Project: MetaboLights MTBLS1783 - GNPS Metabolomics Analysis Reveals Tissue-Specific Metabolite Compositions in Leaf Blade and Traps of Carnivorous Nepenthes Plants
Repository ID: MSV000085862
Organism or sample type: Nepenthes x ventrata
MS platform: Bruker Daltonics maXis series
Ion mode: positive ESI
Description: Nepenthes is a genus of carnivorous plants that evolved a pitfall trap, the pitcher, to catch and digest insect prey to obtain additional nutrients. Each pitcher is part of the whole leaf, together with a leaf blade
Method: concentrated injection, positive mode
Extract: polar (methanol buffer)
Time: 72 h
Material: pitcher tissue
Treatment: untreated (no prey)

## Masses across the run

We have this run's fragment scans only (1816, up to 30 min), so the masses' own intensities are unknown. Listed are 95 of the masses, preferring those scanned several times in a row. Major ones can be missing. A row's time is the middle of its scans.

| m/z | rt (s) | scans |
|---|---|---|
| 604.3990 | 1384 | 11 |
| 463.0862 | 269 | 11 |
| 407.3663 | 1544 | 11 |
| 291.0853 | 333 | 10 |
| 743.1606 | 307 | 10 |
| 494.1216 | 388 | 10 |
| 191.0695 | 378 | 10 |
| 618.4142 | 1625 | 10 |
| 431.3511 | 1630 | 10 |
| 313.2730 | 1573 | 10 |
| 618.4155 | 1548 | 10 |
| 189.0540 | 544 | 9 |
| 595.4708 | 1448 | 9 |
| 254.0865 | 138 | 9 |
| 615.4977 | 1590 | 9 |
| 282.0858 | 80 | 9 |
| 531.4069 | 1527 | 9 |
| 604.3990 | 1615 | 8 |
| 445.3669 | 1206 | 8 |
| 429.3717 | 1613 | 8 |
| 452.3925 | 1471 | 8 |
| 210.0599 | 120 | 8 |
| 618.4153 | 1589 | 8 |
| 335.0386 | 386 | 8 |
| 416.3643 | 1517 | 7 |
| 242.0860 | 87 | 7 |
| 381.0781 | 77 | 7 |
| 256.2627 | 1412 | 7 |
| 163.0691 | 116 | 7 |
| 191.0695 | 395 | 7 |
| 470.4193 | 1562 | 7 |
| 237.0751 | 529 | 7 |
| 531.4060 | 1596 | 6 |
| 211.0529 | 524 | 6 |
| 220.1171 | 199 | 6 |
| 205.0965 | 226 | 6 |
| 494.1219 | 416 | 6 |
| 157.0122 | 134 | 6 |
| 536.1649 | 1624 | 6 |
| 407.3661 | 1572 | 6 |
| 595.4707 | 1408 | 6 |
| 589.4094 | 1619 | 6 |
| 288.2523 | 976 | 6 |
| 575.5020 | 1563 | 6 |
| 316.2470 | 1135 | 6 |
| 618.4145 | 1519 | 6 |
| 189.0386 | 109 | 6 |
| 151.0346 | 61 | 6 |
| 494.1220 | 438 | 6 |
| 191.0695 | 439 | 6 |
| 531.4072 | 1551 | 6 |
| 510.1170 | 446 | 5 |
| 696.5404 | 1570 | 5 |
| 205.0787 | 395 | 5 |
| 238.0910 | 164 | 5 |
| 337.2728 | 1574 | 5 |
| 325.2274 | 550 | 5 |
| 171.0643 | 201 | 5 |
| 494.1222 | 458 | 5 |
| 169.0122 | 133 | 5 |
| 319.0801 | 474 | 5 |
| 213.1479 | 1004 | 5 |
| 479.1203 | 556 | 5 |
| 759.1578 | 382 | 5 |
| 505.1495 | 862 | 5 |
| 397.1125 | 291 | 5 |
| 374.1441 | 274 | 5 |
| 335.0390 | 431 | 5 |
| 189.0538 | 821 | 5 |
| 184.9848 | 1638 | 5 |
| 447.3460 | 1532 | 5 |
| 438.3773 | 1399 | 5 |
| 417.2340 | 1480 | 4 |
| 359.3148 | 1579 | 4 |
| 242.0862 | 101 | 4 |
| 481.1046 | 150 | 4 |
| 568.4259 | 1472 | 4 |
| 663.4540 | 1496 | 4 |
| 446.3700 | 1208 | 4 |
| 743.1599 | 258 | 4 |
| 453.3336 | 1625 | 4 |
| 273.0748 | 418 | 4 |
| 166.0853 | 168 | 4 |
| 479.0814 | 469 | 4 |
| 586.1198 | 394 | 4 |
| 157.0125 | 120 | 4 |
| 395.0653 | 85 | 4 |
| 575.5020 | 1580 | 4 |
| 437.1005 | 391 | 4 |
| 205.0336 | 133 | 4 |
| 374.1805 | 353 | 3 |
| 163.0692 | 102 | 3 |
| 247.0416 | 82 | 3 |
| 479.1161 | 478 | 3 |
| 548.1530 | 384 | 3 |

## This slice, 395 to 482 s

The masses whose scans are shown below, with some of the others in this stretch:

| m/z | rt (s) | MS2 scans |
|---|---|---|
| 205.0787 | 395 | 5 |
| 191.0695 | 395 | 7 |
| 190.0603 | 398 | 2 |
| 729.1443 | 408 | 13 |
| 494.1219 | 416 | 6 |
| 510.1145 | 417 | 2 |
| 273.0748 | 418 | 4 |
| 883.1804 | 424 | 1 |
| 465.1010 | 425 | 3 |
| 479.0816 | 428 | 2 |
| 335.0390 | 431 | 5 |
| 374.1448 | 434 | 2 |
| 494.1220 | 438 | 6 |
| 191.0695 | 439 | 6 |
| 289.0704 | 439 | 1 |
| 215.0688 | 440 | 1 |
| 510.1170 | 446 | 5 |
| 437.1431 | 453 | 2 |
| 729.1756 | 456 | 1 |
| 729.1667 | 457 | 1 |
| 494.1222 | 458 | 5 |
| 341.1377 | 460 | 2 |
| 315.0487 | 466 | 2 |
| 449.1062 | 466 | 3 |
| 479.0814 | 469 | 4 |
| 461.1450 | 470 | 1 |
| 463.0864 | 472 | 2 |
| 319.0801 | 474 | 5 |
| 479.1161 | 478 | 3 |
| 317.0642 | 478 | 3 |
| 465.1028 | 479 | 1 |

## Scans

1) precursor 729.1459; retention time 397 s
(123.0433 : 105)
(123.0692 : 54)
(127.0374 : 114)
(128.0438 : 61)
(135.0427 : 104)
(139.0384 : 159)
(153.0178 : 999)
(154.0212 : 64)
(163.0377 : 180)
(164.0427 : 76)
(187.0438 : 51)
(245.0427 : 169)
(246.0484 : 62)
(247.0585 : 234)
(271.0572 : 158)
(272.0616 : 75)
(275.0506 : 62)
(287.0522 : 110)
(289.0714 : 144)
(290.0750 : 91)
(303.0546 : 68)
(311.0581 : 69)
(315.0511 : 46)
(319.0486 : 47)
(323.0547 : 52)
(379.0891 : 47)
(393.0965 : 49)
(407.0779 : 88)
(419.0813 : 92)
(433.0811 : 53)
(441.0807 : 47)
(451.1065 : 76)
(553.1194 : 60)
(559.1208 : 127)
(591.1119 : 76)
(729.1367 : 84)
Ion C37H29O16+, likely [M+H]+ of C37H28O16; structure open. Confidence 0.77.
Peak formulas, by exact mass: 123.0433 = C7H7O2+; 139.0384 = C7H7O3+; 153.0178 = C7H5O4+; 187.0438 = C4H11O8+; 247.0585 = C13H11O5+; 289.0714 = C15H13O6+; 315.0511 = C16H11O7+; 323.0547 = C18H11O6+; 393.0965 = C22H17O7+; 407.0779 = C22H15O8+; 441.0807 = C22H17O10+; 559.1208 = C30H23O11+; 591.1119 = C30H23O13+; 729.1367 = precursor

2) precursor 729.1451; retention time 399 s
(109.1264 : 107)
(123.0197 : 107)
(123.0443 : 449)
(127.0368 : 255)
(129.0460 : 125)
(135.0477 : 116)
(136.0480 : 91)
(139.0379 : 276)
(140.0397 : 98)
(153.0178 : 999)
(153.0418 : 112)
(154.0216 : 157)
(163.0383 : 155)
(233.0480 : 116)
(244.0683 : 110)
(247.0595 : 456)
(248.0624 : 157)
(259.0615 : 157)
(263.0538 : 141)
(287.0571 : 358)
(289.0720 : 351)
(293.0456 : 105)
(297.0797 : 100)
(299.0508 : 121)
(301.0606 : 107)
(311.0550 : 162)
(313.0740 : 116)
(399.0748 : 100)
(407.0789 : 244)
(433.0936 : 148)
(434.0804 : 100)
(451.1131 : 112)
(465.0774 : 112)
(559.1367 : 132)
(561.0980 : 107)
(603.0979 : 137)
Ion C37H29O16+, likely [M+H]+ of C37H28O16; structure open. This scan alone may not settle the call. Confidence 0.75.
Peak formulas, by exact mass: 123.0443 = C7H7O2+; 139.0379 = C7H7O3+; 153.0178 = C7H5O4+; 163.0383 = C9H7O3+; 247.0595 = C13H11O5+; 263.0538 = C13H11O6+; 293.0456 = C17H9O5+; 311.0550 = C17H11O6+; 433.0936 = C24H17O8+; 559.1367 = C34H23O8+; 603.0979 = C27H23O16+

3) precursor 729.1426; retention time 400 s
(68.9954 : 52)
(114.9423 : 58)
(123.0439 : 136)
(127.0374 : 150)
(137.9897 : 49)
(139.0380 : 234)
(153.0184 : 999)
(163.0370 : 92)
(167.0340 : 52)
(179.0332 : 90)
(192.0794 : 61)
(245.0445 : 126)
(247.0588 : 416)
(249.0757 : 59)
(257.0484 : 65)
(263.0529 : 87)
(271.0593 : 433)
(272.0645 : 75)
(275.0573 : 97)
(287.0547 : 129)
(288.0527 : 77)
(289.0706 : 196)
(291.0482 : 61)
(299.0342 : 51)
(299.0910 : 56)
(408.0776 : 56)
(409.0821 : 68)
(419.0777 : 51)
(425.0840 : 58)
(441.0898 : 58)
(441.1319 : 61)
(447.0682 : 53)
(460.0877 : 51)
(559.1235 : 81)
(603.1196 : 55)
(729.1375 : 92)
Ion C37H29O16+, likely [M+H]+ of C37H28O16; structure open. Confidence 0.76.
Peak formulas, by exact mass: 123.0439 = C7H7O2+; 139.0380 = C7H7O3+; 153.0184 = C7H5O4+; 167.0340 = C8H7O4+; 179.0332 = C9H7O4+; 245.0445 = C13H9O5+; 247.0588 = C13H11O5+; 249.0757 = C13H13O5+; 271.0593 = C15H11O5+; 287.0547 = C15H11O6+; 289.0706 = C15H13O6+; 291.0482 = C14H11O7+; 299.0910 = C17H15O5+; 419.0777 = C23H15O8+; 425.0840 = C22H17O9+; 441.1319 = C27H21O6+; 447.0682 = C24H15O9+; 559.1235 = C30H23O11+; 729.1375 = precursor

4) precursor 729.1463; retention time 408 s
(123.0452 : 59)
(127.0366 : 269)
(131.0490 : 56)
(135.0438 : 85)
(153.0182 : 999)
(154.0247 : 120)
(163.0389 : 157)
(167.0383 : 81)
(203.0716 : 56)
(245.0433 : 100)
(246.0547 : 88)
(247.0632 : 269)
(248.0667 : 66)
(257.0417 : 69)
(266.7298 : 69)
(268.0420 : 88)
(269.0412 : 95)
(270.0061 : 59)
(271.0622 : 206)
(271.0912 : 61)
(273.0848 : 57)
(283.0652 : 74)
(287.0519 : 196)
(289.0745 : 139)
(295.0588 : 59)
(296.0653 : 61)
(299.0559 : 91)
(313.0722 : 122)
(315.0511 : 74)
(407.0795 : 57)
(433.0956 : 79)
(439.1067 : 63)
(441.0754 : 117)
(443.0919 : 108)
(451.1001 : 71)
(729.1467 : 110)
Ion C37H29O16+, likely [M+H]+ of C37H28O16; structure open. Confidence 0.76.
Peak formulas, by exact mass: 131.0490 = C9H7O+; 135.0438 = C8H7O2+; 153.0182 = C7H5O4+; 163.0389 = C9H7O3+; 245.0433 = C13H9O5+; 283.0652 = C9H15O10+; 295.0588 = C17H11O5+; 299.0559 = C16H11O6+; 315.0511 = C16H11O7+; 443.0919 = C29H15O5+; 451.1001 = C24H19O9+; 729.1467 = precursor

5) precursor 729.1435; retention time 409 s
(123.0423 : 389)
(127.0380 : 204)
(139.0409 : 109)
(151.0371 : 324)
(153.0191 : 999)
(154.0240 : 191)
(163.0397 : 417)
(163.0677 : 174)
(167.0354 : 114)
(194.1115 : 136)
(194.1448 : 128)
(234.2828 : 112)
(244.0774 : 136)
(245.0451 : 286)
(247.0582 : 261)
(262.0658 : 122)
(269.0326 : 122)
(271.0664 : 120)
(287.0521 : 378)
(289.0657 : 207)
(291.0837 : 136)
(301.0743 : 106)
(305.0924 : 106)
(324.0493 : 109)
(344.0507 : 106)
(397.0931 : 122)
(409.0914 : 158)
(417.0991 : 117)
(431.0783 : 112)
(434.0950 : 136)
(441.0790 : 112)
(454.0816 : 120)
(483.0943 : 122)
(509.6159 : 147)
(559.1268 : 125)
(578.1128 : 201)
Ion formula C37H29O16+; adduct and structure open. This scan alone may not settle the call.

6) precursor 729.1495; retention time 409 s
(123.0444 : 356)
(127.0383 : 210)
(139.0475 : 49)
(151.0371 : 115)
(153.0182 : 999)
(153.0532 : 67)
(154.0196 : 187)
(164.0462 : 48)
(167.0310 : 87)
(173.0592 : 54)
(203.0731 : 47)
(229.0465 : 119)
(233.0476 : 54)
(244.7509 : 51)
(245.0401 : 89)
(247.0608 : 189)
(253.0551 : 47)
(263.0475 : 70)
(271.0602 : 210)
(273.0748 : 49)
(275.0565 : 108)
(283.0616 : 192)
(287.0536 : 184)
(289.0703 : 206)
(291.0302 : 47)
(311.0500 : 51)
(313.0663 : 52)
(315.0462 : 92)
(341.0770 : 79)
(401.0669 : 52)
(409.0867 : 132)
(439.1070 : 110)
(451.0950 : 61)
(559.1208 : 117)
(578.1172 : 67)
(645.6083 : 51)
Ion formula probably C34H33O16S+. This scan alone may not settle the call. Confidence 0.70.
Peak formulas, by exact mass: 123.0444 = C7H7O2+; 127.0383 = C6H7O3+; 153.0182 = C7H5O4+; 173.0592 = C11H9O2+; 203.0731 = C9H15O3S+; 233.0476 = C9H13O5S+; 247.0608 = C13H11O5+; 253.0551 = C8H13O9+; 271.0602 = C15H11O5+; 273.0748 = C15H13O5+; 275.0565 = C11H15O6S+; 283.0616 = C13H15O5S+; 289.0703 = C15H13O6+; 291.0302 = C14H11O5S+; 313.0663 = C21H13OS+; 315.0462 = C20H11O2S+; 409.0867 = C26H17O3S+; 559.1208 = C30H23O11+

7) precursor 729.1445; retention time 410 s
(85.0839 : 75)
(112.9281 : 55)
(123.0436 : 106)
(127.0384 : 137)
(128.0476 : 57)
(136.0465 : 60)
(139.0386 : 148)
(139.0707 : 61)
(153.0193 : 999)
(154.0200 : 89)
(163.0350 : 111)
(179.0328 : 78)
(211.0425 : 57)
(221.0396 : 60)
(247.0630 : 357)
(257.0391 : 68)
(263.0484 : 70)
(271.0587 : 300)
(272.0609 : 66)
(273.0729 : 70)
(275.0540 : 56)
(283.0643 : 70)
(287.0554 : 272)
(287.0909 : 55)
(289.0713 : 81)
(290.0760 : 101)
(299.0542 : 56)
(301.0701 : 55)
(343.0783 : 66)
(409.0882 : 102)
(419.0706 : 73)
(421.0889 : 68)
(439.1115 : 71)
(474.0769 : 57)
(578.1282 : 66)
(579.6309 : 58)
Ion C37H29O16+, likely [M+H]+ of C37H28O16; structure open.

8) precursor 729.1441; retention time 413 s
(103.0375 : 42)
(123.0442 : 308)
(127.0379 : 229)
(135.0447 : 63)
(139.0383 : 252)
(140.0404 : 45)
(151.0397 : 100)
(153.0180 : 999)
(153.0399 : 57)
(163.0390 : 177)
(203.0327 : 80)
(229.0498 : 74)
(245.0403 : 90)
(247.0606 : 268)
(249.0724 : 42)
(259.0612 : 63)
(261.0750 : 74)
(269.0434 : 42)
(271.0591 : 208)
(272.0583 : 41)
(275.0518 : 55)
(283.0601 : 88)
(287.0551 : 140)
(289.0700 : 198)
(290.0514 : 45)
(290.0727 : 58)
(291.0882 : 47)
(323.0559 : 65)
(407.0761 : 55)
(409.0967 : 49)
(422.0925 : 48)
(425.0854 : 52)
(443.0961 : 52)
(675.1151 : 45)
Ion C37H29O16+, likely [M+H]+ of C37H28O16; structure open. Confidence 0.77.
Peak formulas, by exact mass: 123.0442 = C7H7O2+; 127.0379 = C6H7O3+; 135.0447 = C8H7O2+; 139.0383 = C7H7O3+; 151.0397 = C8H7O3+; 153.0180 = C7H5O4+; 153.0399 = C4H9O6+; 163.0390 = C9H7O3+; 203.0327 = C11H7O4+; 229.0498 = C13H9O4+; 247.0606 = C13H11O5+; 259.0612 = C14H11O5+; 261.0750 = C14H13O5+; 269.0434 = C15H9O5+; 271.0591 = C15H11O5+; 283.0601 = C16H11O5+; 287.0551 = C15H11O6+; 289.0700 = C15H13O6+; 323.0559 = C18H11O6+; 407.0761 = C22H15O8+; 425.0854 = C22H17O9+; 443.0961 = C22H19O10+; 675.1151 = C37H23O13+ (loss of 3 H2O)

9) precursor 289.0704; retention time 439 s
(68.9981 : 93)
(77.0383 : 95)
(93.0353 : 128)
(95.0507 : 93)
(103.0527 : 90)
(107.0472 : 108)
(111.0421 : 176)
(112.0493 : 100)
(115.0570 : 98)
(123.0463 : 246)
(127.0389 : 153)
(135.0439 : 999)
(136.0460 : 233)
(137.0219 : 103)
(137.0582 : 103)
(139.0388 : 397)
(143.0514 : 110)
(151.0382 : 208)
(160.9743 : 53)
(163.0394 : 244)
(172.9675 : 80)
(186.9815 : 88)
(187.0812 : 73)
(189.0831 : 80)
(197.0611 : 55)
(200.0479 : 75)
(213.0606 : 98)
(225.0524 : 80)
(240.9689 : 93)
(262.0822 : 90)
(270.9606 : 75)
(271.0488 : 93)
Ion C15H13O6+, likely [M+H]+ of C15H12O6; structure open. Confidence 0.75.
Peak formulas, by exact mass: 77.0383 = C6H5+; 127.0389 = C6H7O3+; 135.0439 = C8H7O2+; 139.0388 = C7H7O3+; 151.0382 = C8H7O3+; 163.0394 = C9H7O3+
Candidates, with the chance of each: O=C1c2cc(O)cc(O)c2OCC1c1ccc(O)c(O)c1 as [M+H]+, p=7%; O=C1c2ccc(O)cc2OCC1c1cc(O)c(O)c(O)c1 as [M+H]+, p=6%; Epigallocatechin, Oc1cc(O)c2c(c1)OC(c1cc(O)c(O)c(O)c1)C(O)C2 as [M+H-H2O]+, p=6%; none of these, p=81%

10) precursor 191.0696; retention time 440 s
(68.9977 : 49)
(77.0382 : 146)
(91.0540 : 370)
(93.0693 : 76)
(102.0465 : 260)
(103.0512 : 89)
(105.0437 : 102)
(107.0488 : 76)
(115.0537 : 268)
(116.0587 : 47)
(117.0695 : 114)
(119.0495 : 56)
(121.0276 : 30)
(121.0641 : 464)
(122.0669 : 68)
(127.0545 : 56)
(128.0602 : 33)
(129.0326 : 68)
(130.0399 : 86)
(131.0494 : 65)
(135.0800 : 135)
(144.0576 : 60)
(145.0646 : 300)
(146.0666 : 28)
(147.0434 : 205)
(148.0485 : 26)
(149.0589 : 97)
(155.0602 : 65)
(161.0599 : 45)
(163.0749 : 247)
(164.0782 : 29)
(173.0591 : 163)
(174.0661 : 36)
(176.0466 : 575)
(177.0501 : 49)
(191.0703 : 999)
Ion formula C11H11O3+; adduct and structure open. Confidence 1.00.
Peak formulas, by exact mass: 68.9977 = C3HO2+; 77.0382 = C6H5+; 91.0540 = C7H7+; 93.0693 = C7H9+ (loss of C4H2O3); 102.0465 = C8H6+•; 107.0488 = C7H7O+ (loss of C4H4O2); 115.0537 = C9H7+ (loss of C2H4O3); 117.0695 = C9H9+ (loss of C2H2O3); 119.0495 = C8H7O+ (loss of C3H4O2); 121.0276 = C7H5O2+ (loss of C4H6O); 121.0641 = C8H9O+ (loss of C3H2O2); 127.0545 = C10H7+ (loss of CH2O2 + H2O); 129.0326 = C9H5O+ (loss of C2H6O2); 131.0494 = C9H7O+ (loss of C2H4O2); 135.0800 = C9H11O+ (loss of C2O2); 144.0576 = C10H8O+•; 145.0646 = C10H9O+ (loss of CH2O2); 147.0434 = C9H7O2+ (loss of C2H4O); 149.0589 = C9H9O2+ (loss of C2H2O); 161.0599 = C10H9O2+ (loss of CH2O); 163.0749 = C10H11O2+ (loss of CO); 173.0591 = C11H9O2+ (loss of H2O); 176.0466 = C10H8O3+•; 191.0703 = precursor

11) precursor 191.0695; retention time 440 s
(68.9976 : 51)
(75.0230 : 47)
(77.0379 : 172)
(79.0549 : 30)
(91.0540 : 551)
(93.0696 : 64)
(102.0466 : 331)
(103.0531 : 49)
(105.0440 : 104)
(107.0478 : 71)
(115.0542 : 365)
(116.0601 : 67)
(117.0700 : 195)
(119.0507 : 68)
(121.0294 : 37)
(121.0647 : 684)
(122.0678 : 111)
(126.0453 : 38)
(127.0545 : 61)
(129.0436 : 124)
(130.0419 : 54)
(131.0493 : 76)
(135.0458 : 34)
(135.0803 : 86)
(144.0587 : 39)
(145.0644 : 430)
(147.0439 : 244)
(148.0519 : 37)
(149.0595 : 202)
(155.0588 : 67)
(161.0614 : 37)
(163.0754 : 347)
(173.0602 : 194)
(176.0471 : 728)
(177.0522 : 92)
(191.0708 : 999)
Ion formula C11H11O3+; adduct and structure open. Confidence 1.00.
Peak formulas, by exact mass: 68.9976 = C3HO2+; 77.0379 = C6H5+; 79.0549 = C6H7+; 91.0540 = C7H7+; 93.0696 = C7H9+ (loss of C4H2O3); 102.0466 = C8H6+•; 103.0531 = C8H7+ (loss of C3H4O3); 115.0542 = C9H7+ (loss of C2H4O3); 117.0700 = C9H9+ (loss of C2H2O3); 121.0647 = C8H9O+ (loss of C3H2O2); 127.0545 = C10H7+ (loss of CH2O2 + H2O); 131.0493 = C9H7O+ (loss of C2H4O2); 135.0803 = C9H11O+ (loss of C2O2); 145.0644 = C10H9O+ (loss of CH2O2); 147.0439 = C9H7O2+ (loss of C2H4O); 149.0595 = C9H9O2+ (loss of C2H2O); 163.0754 = C10H11O2+ (loss of CO); 173.0602 = C11H9O2+ (loss of H2O); 176.0471 = C10H8O3+•; 191.0708 = precursor

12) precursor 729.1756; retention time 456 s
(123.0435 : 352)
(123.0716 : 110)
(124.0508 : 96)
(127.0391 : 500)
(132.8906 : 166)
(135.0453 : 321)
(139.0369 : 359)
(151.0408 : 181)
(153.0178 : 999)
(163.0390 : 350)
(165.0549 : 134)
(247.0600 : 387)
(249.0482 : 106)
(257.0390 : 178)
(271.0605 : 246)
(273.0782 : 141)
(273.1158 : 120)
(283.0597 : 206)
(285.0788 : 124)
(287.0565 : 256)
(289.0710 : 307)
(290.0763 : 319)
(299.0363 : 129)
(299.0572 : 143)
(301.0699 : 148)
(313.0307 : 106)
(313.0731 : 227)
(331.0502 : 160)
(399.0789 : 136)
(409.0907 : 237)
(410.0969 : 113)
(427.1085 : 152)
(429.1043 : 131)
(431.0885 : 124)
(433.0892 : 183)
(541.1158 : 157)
Ion C38H33O15+, likely [M+H]+ of C38H32O15; structure open. Confidence 0.92. Class: Flavonoids.
Peak formulas, by exact mass: 123.0435 = C7H7O2+; 127.0391 = C6H7O3+; 153.0178 = C7H5O4+; 163.0390 = C9H7O3+; 165.0549 = C9H9O3+; 247.0600 = C13H11O5+; 271.0605 = C15H11O5+; 283.0597 = C16H11O5+; 289.0710 = C15H13O6+; 301.0699 = C16H13O6+; 331.0502 = C9H15O13+; 409.0907 = C22H17O8+; 429.1043 = C18H21O12+; 431.0885 = C28H15O5+; 433.0892 = C24H17O8+; 541.1158 = C23H25O15+

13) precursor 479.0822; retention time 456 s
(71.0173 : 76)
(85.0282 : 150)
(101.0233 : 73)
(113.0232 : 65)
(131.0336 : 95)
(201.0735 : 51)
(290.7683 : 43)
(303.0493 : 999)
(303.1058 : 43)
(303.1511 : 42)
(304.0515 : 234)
Tentative: Quercetin-3-O-glucuronide (C21H18O13, [M+H]+), O=C(O)C1OC(Oc2c(-c3ccc(O)c(O)c3)oc3cc(O)cc(O)c3c2=O)C(O)C(O)C1O, or a close isomer.
Peak formulas, by exact mass: 85.0282 = C4H5O2+; 113.0232 = C5H5O3+; 131.0336 = C5H7O4+; 303.0493 = C15H11O7+

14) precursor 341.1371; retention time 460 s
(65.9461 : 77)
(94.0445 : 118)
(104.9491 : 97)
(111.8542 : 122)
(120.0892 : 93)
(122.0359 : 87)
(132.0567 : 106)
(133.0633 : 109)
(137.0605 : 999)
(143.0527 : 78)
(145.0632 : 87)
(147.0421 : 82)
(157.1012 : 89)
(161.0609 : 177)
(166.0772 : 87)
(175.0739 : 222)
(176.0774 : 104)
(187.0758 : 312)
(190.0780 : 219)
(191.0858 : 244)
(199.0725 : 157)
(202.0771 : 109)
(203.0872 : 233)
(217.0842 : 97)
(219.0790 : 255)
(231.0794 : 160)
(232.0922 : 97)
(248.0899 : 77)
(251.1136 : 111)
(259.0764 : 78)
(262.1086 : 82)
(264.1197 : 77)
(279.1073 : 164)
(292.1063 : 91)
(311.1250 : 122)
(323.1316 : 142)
Ion formula C20H21O5+; adduct and structure open. Confidence 0.98.
Peak formulas, by exact mass: 132.0567 = C9H8O+•; 137.0605 = C8H9O2+; 157.1012 = C12H13+; 187.0758 = C12H11O2+; 190.0780 = C15H10+•; 191.0858 = C15H11+; 202.0771 = C16H10+•; 219.0790 = C16H11O+; 231.0794 = C17H11O+; 259.0764 = C18H11O2+
Candidates for C20H22O6 [M+H-H2O]+, with the chance of each: Deoxypumilin, C=C1C(=O)OC2C3C(C)=CC(=O)C3=C(C)C(OC(=O)C(C)=CC)C(O)C12, p=14%; none of these, p=86%

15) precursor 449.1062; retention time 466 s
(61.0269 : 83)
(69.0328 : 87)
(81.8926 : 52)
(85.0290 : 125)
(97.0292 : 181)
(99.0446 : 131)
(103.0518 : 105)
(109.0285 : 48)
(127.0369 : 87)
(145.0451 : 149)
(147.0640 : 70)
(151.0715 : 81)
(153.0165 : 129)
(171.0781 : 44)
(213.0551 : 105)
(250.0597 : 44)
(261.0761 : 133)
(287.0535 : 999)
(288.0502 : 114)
Ion formula C21H21O11+; adduct and structure open. Confidence 1.00. Class: Flavonoids.
Peak formulas, by exact mass: 69.0328 = C4H5O+; 85.0290 = C4H5O2+; 97.0292 = C5H5O2+; 99.0446 = C5H7O2+; 109.0285 = C6H5O2+; 147.0640 = C6H11O4+; 213.0551 = C13H9O3+; 261.0761 = C14H13O5+; 287.0535 = C15H11O6+

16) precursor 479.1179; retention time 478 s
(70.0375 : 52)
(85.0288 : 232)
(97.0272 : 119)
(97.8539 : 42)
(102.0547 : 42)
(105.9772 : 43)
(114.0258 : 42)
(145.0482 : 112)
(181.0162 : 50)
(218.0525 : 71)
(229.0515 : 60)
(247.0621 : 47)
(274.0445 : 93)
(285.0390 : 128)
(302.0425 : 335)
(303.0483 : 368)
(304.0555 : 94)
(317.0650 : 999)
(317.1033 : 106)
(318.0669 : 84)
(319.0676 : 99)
Ion formula probably C22H23O12+. This scan alone may not settle the call. Confidence 0.87.
Peak formulas, by exact mass: 85.0288 = C4H5O2+; 285.0390 = C15H9O6+; 302.0425 = C15H10O7+•; 303.0483 = C15H11O7+; 317.0650 = C16H13O7+

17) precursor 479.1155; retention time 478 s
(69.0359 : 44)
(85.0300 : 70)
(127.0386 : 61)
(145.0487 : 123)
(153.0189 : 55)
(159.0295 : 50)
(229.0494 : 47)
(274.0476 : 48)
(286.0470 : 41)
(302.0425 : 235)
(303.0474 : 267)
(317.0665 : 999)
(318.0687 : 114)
Ion formula C22H23O12+; adduct and structure open. Confidence 1.00. Class: Flavonoids.
Peak formulas, by exact mass: 127.0386 = C6H7O3+; 145.0487 = C6H9O4+; 153.0189 = C7H5O4+; 159.0295 = C6H7O5+; 229.0494 = C13H9O4+; 302.0425 = C15H10O7+•; 317.0665 = C16H13O7+

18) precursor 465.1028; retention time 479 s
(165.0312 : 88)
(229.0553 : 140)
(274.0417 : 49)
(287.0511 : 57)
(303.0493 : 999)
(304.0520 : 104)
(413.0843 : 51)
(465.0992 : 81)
Ion formula C21H21O12+; adduct and structure open. Confidence 1.00.
Peak formulas, by exact mass: 229.0553 = C6H13O9+; 303.0493 = C15H11O7+; 465.0992 = precursor

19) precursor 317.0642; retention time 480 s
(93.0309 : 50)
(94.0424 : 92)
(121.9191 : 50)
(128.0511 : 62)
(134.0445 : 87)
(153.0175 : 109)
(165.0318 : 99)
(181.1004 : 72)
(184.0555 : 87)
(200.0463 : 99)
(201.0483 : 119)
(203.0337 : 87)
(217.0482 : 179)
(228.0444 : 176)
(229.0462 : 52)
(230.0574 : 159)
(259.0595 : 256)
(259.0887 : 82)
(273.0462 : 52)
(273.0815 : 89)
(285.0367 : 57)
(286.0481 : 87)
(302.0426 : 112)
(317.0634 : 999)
Ion formula C16H13O7+; adduct and structure open. Confidence 0.99.
Peak formulas, by exact mass: 153.0175 = C7H5O4+; 200.0463 = C12H8O3+•; 203.0337 = C11H7O4+; 217.0482 = C12H9O4+; 230.0574 = C13H10O4+•; 259.0595 = C14H11O5+ (loss of C2H2O2); 286.0481 = C15H10O6+•; 302.0426 = C15H10O7+•; 317.0634 = precursor

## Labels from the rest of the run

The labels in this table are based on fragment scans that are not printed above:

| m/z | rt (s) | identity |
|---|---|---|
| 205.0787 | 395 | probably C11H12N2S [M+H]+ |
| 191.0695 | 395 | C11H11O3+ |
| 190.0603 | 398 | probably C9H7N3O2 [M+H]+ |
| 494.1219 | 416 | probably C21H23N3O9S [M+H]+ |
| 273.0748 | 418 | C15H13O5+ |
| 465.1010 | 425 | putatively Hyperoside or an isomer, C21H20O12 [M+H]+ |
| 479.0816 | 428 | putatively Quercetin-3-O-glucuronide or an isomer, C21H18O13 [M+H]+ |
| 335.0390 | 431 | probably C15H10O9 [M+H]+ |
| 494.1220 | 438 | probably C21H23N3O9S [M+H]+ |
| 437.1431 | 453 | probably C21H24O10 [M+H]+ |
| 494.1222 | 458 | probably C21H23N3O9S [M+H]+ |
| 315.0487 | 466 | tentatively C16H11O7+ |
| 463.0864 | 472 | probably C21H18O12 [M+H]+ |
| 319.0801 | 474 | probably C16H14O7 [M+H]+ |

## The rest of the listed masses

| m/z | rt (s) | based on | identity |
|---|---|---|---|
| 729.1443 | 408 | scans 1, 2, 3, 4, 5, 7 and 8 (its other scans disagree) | probably C37H28O16 [M+H]+ |
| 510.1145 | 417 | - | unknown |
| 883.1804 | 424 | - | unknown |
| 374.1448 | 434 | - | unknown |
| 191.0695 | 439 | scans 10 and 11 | C11H11O3+ |
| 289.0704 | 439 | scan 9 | probably C15H12O6 [M+H]+ |
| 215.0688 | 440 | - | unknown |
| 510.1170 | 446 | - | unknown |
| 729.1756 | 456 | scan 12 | probably C38H32O15 [M+H]+ |
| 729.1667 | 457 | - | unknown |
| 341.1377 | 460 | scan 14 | C20H21O5+ |
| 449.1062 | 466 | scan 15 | C21H21O11+ |
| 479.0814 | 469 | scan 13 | tentatively Quercetin-3-O-glucuronide or an isomer, C21H18O13 [M+H]+ |
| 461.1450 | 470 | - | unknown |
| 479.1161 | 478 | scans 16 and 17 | tentatively C22H23O12+ |
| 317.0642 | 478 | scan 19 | C16H13O7+ |
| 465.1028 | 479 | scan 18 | C21H21O12+ |